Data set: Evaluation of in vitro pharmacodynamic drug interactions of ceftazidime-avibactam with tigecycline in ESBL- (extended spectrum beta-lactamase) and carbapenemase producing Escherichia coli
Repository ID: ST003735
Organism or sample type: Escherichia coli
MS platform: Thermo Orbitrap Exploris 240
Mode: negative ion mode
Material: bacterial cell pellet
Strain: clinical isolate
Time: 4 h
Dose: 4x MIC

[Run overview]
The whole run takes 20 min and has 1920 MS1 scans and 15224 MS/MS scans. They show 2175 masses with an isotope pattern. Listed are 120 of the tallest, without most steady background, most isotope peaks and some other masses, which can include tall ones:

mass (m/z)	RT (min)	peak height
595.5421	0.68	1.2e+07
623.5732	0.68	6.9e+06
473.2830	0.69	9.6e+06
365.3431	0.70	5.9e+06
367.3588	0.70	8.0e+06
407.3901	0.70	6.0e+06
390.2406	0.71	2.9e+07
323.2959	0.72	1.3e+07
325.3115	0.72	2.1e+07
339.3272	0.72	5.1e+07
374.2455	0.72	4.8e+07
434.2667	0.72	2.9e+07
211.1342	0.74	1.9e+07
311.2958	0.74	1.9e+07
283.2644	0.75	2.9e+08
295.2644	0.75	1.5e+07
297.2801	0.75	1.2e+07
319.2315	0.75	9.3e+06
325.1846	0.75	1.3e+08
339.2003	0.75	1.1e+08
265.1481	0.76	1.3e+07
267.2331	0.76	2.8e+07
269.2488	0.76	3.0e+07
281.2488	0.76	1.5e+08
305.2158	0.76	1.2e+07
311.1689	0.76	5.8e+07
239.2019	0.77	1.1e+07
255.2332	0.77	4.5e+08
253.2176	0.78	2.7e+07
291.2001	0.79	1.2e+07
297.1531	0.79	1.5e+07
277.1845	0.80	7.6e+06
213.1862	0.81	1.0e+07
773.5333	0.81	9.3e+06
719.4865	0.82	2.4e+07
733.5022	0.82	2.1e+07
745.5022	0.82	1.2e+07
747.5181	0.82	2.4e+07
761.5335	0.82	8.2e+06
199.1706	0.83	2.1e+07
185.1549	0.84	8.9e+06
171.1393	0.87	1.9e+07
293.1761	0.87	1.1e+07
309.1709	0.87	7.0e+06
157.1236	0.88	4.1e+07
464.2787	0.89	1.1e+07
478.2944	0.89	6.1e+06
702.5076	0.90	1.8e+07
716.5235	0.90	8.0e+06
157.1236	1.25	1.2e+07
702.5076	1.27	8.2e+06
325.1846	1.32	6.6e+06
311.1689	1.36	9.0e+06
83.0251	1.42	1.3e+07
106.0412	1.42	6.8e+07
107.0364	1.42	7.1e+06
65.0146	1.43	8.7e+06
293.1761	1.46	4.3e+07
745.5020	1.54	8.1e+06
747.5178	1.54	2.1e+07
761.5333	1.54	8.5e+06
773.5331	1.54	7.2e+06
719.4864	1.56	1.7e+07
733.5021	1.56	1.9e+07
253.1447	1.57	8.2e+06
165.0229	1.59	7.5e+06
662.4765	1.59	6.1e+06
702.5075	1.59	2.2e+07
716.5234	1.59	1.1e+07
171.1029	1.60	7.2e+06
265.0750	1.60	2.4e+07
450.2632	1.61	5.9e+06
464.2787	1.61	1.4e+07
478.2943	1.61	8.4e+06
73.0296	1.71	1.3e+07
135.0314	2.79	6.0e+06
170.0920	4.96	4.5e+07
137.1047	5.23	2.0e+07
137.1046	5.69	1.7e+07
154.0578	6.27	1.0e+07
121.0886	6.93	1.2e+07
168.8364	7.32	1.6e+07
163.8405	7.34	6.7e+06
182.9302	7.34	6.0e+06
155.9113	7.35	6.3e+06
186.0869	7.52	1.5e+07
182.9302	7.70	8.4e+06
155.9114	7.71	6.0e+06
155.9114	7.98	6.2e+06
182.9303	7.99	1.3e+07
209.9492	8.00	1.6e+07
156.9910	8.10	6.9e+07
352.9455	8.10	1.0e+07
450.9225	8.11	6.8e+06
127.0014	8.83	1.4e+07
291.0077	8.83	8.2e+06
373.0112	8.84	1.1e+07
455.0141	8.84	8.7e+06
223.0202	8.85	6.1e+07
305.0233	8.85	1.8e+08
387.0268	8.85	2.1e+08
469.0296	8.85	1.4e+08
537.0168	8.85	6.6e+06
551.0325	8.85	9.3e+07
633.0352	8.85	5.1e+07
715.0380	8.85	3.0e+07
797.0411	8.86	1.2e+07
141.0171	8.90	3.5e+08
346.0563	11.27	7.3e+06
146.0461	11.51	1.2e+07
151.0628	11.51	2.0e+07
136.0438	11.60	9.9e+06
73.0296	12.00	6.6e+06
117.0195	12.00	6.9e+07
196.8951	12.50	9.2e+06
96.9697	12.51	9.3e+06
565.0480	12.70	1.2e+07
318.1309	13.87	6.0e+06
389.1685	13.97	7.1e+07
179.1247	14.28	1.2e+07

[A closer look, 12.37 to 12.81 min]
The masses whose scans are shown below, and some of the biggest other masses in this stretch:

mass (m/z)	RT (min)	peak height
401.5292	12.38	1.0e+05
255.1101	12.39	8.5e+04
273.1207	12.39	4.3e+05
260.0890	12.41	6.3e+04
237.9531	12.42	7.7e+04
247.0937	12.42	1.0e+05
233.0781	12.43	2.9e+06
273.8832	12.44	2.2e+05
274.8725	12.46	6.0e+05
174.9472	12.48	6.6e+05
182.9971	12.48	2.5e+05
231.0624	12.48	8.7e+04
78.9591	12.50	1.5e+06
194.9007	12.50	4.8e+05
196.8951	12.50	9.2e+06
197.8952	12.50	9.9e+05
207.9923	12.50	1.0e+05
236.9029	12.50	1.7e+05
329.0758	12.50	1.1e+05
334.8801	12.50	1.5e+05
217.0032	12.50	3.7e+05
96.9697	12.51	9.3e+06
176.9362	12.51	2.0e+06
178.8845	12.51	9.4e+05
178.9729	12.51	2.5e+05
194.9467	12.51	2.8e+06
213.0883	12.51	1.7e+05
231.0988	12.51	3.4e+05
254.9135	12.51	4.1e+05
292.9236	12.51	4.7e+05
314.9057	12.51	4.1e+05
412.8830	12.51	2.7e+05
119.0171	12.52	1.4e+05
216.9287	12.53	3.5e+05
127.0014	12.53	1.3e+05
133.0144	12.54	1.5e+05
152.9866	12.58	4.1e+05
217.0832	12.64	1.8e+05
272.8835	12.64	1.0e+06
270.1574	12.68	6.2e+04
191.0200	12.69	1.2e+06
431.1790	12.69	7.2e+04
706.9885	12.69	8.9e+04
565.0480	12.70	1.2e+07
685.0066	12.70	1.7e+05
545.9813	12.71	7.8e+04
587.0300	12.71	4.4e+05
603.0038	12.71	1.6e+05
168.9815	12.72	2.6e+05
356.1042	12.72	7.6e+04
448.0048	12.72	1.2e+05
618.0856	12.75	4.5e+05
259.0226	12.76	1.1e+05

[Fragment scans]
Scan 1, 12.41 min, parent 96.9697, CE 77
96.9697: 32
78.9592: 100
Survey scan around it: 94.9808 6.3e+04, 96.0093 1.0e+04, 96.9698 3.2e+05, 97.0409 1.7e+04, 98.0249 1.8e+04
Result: Ion formula H2O4P-; adduct and structure open. Possibly formed in the source. (p = 0.95).
Peaks: 96.9697 H2O4P- precursor | 78.9592 O3P- loss of H2O

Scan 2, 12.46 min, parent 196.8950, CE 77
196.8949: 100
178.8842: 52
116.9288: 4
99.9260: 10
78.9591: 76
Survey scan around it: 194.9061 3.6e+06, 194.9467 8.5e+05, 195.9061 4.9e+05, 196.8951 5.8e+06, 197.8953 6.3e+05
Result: Likely inorganic or metal-containing ion. (p = 0.80)

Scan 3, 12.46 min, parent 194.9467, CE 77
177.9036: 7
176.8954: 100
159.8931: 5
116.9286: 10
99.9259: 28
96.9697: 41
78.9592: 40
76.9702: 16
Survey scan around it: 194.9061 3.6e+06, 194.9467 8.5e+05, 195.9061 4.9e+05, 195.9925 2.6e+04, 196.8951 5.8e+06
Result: Likely inorganic or metal-containing ion. (p = 0.80) The spectrum may be mixed.

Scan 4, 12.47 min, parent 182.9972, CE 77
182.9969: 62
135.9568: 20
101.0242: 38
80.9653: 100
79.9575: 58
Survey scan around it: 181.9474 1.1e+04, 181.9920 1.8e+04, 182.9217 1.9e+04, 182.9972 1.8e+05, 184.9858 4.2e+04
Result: Ion formula C4H7O6S-; adduct and structure open. (p = 1.00).
Peaks: 182.9969 C4H7O6S- precursor | 101.0242 C4H5O3- loss of H2O3S | 80.9653 HO3S-

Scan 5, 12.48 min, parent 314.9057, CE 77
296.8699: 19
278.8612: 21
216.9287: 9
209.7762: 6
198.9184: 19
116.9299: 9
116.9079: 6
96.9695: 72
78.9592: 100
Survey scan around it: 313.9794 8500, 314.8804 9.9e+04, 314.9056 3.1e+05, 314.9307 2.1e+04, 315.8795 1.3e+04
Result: Likely inorganic or metal-containing ion. (p = 0.80)

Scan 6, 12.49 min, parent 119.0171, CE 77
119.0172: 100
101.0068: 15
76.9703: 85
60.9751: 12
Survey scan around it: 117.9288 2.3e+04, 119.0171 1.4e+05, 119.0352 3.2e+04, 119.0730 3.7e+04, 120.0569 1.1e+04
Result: Ion formula probably C4H7O2S-. (p = 0.51). Likely class: Sulfonyls.
Peaks: 119.0172 C4H7O2S- precursor | 101.0068 C4H5OS- loss of H2O | 76.9703 CHO2S- loss of C3H6 | 60.9751 CHOS- loss of C3H6O

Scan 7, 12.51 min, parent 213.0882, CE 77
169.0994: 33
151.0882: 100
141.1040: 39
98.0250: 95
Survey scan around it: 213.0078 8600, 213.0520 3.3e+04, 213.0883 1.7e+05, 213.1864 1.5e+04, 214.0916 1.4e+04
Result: Likely formula C9H14N2O4 ([M-H]-, ion C9H13N2O4-). (p = 0.92). Likely class: Carboxylic acids and derivatives.
Peaks: 151.0882 C8H11N2O- loss of CH2O3 | 141.1040 C7H13N2O- loss of C2O3 | 98.0250 C4H4NO2-
Chance of each structure for C9H14N2O4 [M-H]-: 5-amino-2-(2,5-dioxopyrrolidin-1-yl)pentanoic acid, NCCCC(C(=O)O)N1C(=O)CCC1=O (29%) | 4-oxo-4-[(2-oxopiperidin-3-yl)amino]butanoic acid, O=C(O)CCC(=O)NC1CCCNC1=O (16%) | 5-amino-2-[[(E)-4-oxobut-2-enoyl]amino]pentanoic acid, NCCCC(NC(=O)C=CC=O)C(=O)O (5%) | none of these (50%)

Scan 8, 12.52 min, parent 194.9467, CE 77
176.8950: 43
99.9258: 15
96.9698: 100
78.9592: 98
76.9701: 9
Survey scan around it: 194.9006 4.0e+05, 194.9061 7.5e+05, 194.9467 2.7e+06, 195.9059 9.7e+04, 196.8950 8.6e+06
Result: Likely inorganic or metal-containing ion. (p = 0.80)

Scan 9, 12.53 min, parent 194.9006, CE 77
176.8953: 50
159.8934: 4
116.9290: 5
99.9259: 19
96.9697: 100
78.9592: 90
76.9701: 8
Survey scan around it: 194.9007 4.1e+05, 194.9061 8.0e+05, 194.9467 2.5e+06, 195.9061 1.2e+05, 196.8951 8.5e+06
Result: Likely inorganic or metal-containing ion. (p = 0.80) The spectrum may be mixed.

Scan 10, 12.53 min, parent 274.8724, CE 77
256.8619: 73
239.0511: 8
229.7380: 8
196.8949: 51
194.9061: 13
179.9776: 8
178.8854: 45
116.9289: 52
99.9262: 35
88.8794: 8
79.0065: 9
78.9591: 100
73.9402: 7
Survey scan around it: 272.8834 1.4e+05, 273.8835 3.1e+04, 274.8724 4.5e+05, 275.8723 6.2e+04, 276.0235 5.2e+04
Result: Likely inorganic or metal-containing ion. (p = 0.80)

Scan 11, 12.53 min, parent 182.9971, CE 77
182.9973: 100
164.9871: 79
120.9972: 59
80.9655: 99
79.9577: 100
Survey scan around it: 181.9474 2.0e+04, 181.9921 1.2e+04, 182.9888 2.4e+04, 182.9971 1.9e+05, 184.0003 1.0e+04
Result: Ion formula C4H7O6S-; adduct and structure open. (p = 1.00).
Peaks: 182.9973 C4H7O6S- precursor | 164.9871 C4H5O5S- loss of H2O | 120.9972 C3H5O3S- loss of CH2O3 | 80.9655 HO3S-

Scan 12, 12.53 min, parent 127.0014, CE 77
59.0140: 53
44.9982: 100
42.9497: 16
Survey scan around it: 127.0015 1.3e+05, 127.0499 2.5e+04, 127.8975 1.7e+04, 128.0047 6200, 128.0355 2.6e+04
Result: Reads as salt cluster ion (C3H4O4Na-). A better scan would help confirm this. (p = 0.95)

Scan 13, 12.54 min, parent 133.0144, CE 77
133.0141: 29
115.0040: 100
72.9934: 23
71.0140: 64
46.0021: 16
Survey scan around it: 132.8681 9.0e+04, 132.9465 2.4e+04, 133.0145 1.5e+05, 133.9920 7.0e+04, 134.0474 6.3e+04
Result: Ion formula C4H5O5-; adduct and structure open. (p = 1.00).
Peaks: 133.0141 C4H5O5- precursor | 115.0040 C4H3O4- loss of H2O | 72.9934 C2HO3- loss of C2H4O2 | 71.0140 C3H3O2- loss of CH2O3

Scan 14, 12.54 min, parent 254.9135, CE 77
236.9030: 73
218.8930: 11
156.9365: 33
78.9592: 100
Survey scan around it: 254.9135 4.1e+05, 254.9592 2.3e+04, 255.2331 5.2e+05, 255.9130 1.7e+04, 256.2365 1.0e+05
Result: Likely inorganic or metal-containing ion. (p = 0.80) The spectrum may be mixed.

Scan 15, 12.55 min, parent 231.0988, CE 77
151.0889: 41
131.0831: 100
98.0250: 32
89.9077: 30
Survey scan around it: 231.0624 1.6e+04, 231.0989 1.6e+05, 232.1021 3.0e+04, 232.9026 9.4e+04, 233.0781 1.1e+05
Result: Tentatively N2-Succinyl-ornithine, NCCCC(NC(=O)CCC(=O)O)C(=O)O (C9H16N2O5, [M-H]-). (p = 0.57). Likely class: Carboxylic acids and derivatives.
Peaks: 131.0831 C5H11N2O2- | 98.0250 C4H4NO2-
Chance of each structure for C9H16N2O5 [M-H]-: N2-Succinyl-ornithine, NCCCC(NC(=O)CCC(=O)O)C(=O)O (57%) | none of these (43%)

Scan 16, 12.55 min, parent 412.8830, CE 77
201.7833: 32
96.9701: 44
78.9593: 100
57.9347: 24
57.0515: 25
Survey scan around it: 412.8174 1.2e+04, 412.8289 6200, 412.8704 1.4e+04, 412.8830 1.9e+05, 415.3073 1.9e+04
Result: Likely inorganic or metal-containing ion. (p = 0.65)

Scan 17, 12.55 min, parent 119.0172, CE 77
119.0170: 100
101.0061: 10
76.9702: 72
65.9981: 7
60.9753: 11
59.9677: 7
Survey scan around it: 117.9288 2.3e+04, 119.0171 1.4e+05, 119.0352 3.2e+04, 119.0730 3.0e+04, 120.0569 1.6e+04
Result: Ion formula probably C4H7O2S-. (p = 0.51). Likely class: Sulfonyls.
Peaks: 119.0170 C4H7O2S- precursor | 101.0061 C4H5OS- loss of H2O | 76.9702 CHO2S- loss of C3H6 | 60.9753 CHOS- loss of C3H6O

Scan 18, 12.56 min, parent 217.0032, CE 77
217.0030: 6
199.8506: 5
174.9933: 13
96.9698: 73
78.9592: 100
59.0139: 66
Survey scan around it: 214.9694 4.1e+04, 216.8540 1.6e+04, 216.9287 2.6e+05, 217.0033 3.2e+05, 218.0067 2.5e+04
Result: Likely inorganic or metal-containing ion. A better scan would help confirm this. (p = 0.78)

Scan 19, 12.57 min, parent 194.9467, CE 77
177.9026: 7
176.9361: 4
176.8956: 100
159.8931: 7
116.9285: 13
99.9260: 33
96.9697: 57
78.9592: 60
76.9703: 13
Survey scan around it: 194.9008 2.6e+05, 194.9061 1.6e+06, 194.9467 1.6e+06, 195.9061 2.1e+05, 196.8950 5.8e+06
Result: Likely inorganic or metal-containing ion. (p = 0.80) The spectrum may be mixed.

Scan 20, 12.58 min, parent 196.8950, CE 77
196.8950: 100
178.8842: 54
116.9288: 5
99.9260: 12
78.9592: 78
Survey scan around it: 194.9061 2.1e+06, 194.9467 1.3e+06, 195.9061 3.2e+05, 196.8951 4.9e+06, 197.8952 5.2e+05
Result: Likely inorganic or metal-containing ion. (p = 0.80)

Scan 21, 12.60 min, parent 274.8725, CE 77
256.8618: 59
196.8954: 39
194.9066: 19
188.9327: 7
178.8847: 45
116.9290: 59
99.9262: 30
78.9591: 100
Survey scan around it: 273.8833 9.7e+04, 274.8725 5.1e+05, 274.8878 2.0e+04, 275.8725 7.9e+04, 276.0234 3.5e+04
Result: Likely inorganic or metal-containing ion. (p = 0.80)

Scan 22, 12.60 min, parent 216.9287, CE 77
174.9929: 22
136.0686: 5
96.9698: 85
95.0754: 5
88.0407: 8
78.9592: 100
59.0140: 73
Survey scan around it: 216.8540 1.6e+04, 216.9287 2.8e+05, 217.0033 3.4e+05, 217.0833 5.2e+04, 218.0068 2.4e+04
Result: Formula: undetermined. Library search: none. The spectrum may be mixed.

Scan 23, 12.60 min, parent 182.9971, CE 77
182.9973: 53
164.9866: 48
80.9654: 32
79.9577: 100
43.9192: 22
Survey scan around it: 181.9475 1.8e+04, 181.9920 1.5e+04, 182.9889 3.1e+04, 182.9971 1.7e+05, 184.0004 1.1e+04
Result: Ion formula C4H7O6S-; adduct and structure open. (p = 0.98).
Peaks: 182.9973 C4H7O6S- precursor | 164.9866 C4H5O5S- loss of H2O | 80.9654 HO3S-

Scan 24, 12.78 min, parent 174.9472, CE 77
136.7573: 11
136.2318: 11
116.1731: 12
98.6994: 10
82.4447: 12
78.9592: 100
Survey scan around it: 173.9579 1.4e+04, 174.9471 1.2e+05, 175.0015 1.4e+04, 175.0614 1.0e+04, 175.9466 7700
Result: Ion formula probably CH4O6PS-. A better scan would help confirm this. (p = 0.70).
Peaks: 78.9592 O3P- loss of CH4O3S

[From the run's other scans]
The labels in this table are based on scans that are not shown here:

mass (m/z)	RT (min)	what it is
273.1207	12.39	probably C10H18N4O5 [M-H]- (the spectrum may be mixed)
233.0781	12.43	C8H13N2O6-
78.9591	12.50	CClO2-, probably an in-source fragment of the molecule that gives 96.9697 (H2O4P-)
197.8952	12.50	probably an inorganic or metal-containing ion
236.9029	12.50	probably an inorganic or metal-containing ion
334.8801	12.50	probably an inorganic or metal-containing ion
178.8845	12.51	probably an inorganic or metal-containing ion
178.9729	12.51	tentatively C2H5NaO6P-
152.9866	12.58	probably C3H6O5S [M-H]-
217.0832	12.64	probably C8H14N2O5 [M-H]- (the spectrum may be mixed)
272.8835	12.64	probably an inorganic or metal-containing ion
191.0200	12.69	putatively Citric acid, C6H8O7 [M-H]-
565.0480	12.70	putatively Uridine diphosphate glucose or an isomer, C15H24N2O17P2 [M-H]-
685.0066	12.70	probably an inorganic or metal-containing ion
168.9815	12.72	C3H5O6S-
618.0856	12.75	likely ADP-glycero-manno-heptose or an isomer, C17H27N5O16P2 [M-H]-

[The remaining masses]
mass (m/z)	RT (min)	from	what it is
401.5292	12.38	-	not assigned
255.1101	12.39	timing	probably [M-H-H2O]- of the molecule that gives 273.1207 (C10H18N4O5)
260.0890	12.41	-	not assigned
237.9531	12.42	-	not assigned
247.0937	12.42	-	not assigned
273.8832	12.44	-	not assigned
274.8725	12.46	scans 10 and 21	probably an inorganic or metal-containing ion
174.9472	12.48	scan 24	tentatively CH4O6PS-
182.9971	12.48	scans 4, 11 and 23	C4H7O6S-
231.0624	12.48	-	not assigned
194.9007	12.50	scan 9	probably an inorganic or metal-containing ion
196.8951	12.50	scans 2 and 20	probably an inorganic or metal-containing ion
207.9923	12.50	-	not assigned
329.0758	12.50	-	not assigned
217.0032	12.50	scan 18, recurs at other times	probably an inorganic or metal-containing ion (perhaps background, or a peak's tail)
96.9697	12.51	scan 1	probably H2O4P-
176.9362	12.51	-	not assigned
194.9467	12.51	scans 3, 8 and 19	probably an inorganic or metal-containing ion
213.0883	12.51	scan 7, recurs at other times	probably C9H14N2O4 [M-H]- (perhaps background, or a peak's tail)
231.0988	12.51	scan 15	tentatively N2-Succinyl-ornithine, C9H16N2O5 [M-H]-
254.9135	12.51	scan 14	probably an inorganic or metal-containing ion
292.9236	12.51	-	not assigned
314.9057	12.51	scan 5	probably an inorganic or metal-containing ion
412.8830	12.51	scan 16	probably an inorganic or metal-containing ion
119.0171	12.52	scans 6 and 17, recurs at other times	tentatively C4H7O2S- (perhaps background, or a peak's tail)
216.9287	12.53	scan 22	not assigned
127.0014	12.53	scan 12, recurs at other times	probably a salt cluster ion (perhaps background, or a peak's tail)
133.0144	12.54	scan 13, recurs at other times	C4H5O5- (perhaps background, or a peak's tail)
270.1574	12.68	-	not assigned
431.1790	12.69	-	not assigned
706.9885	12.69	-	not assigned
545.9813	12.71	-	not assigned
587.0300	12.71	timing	probably [M+Na-2H]- of the molecule that gives 565.0480 (putatively Uridine diphosphate glucose or an isomer)
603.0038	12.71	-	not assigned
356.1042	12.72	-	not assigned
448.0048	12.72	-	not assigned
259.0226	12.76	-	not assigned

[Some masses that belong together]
- At 12.39 min, 2 masses probably come from one molecule, C10H18N4O5: 273.1207 [M-H]- and 255.1101 [M-H-H2O]-.
- At 12.70 min, 2 masses probably come from one molecule, putatively Uridine diphosphate glucose or an isomer (C15H24N2O17P2): 565.0480 [M-H]- and 587.0300 [M+Na-2H]-.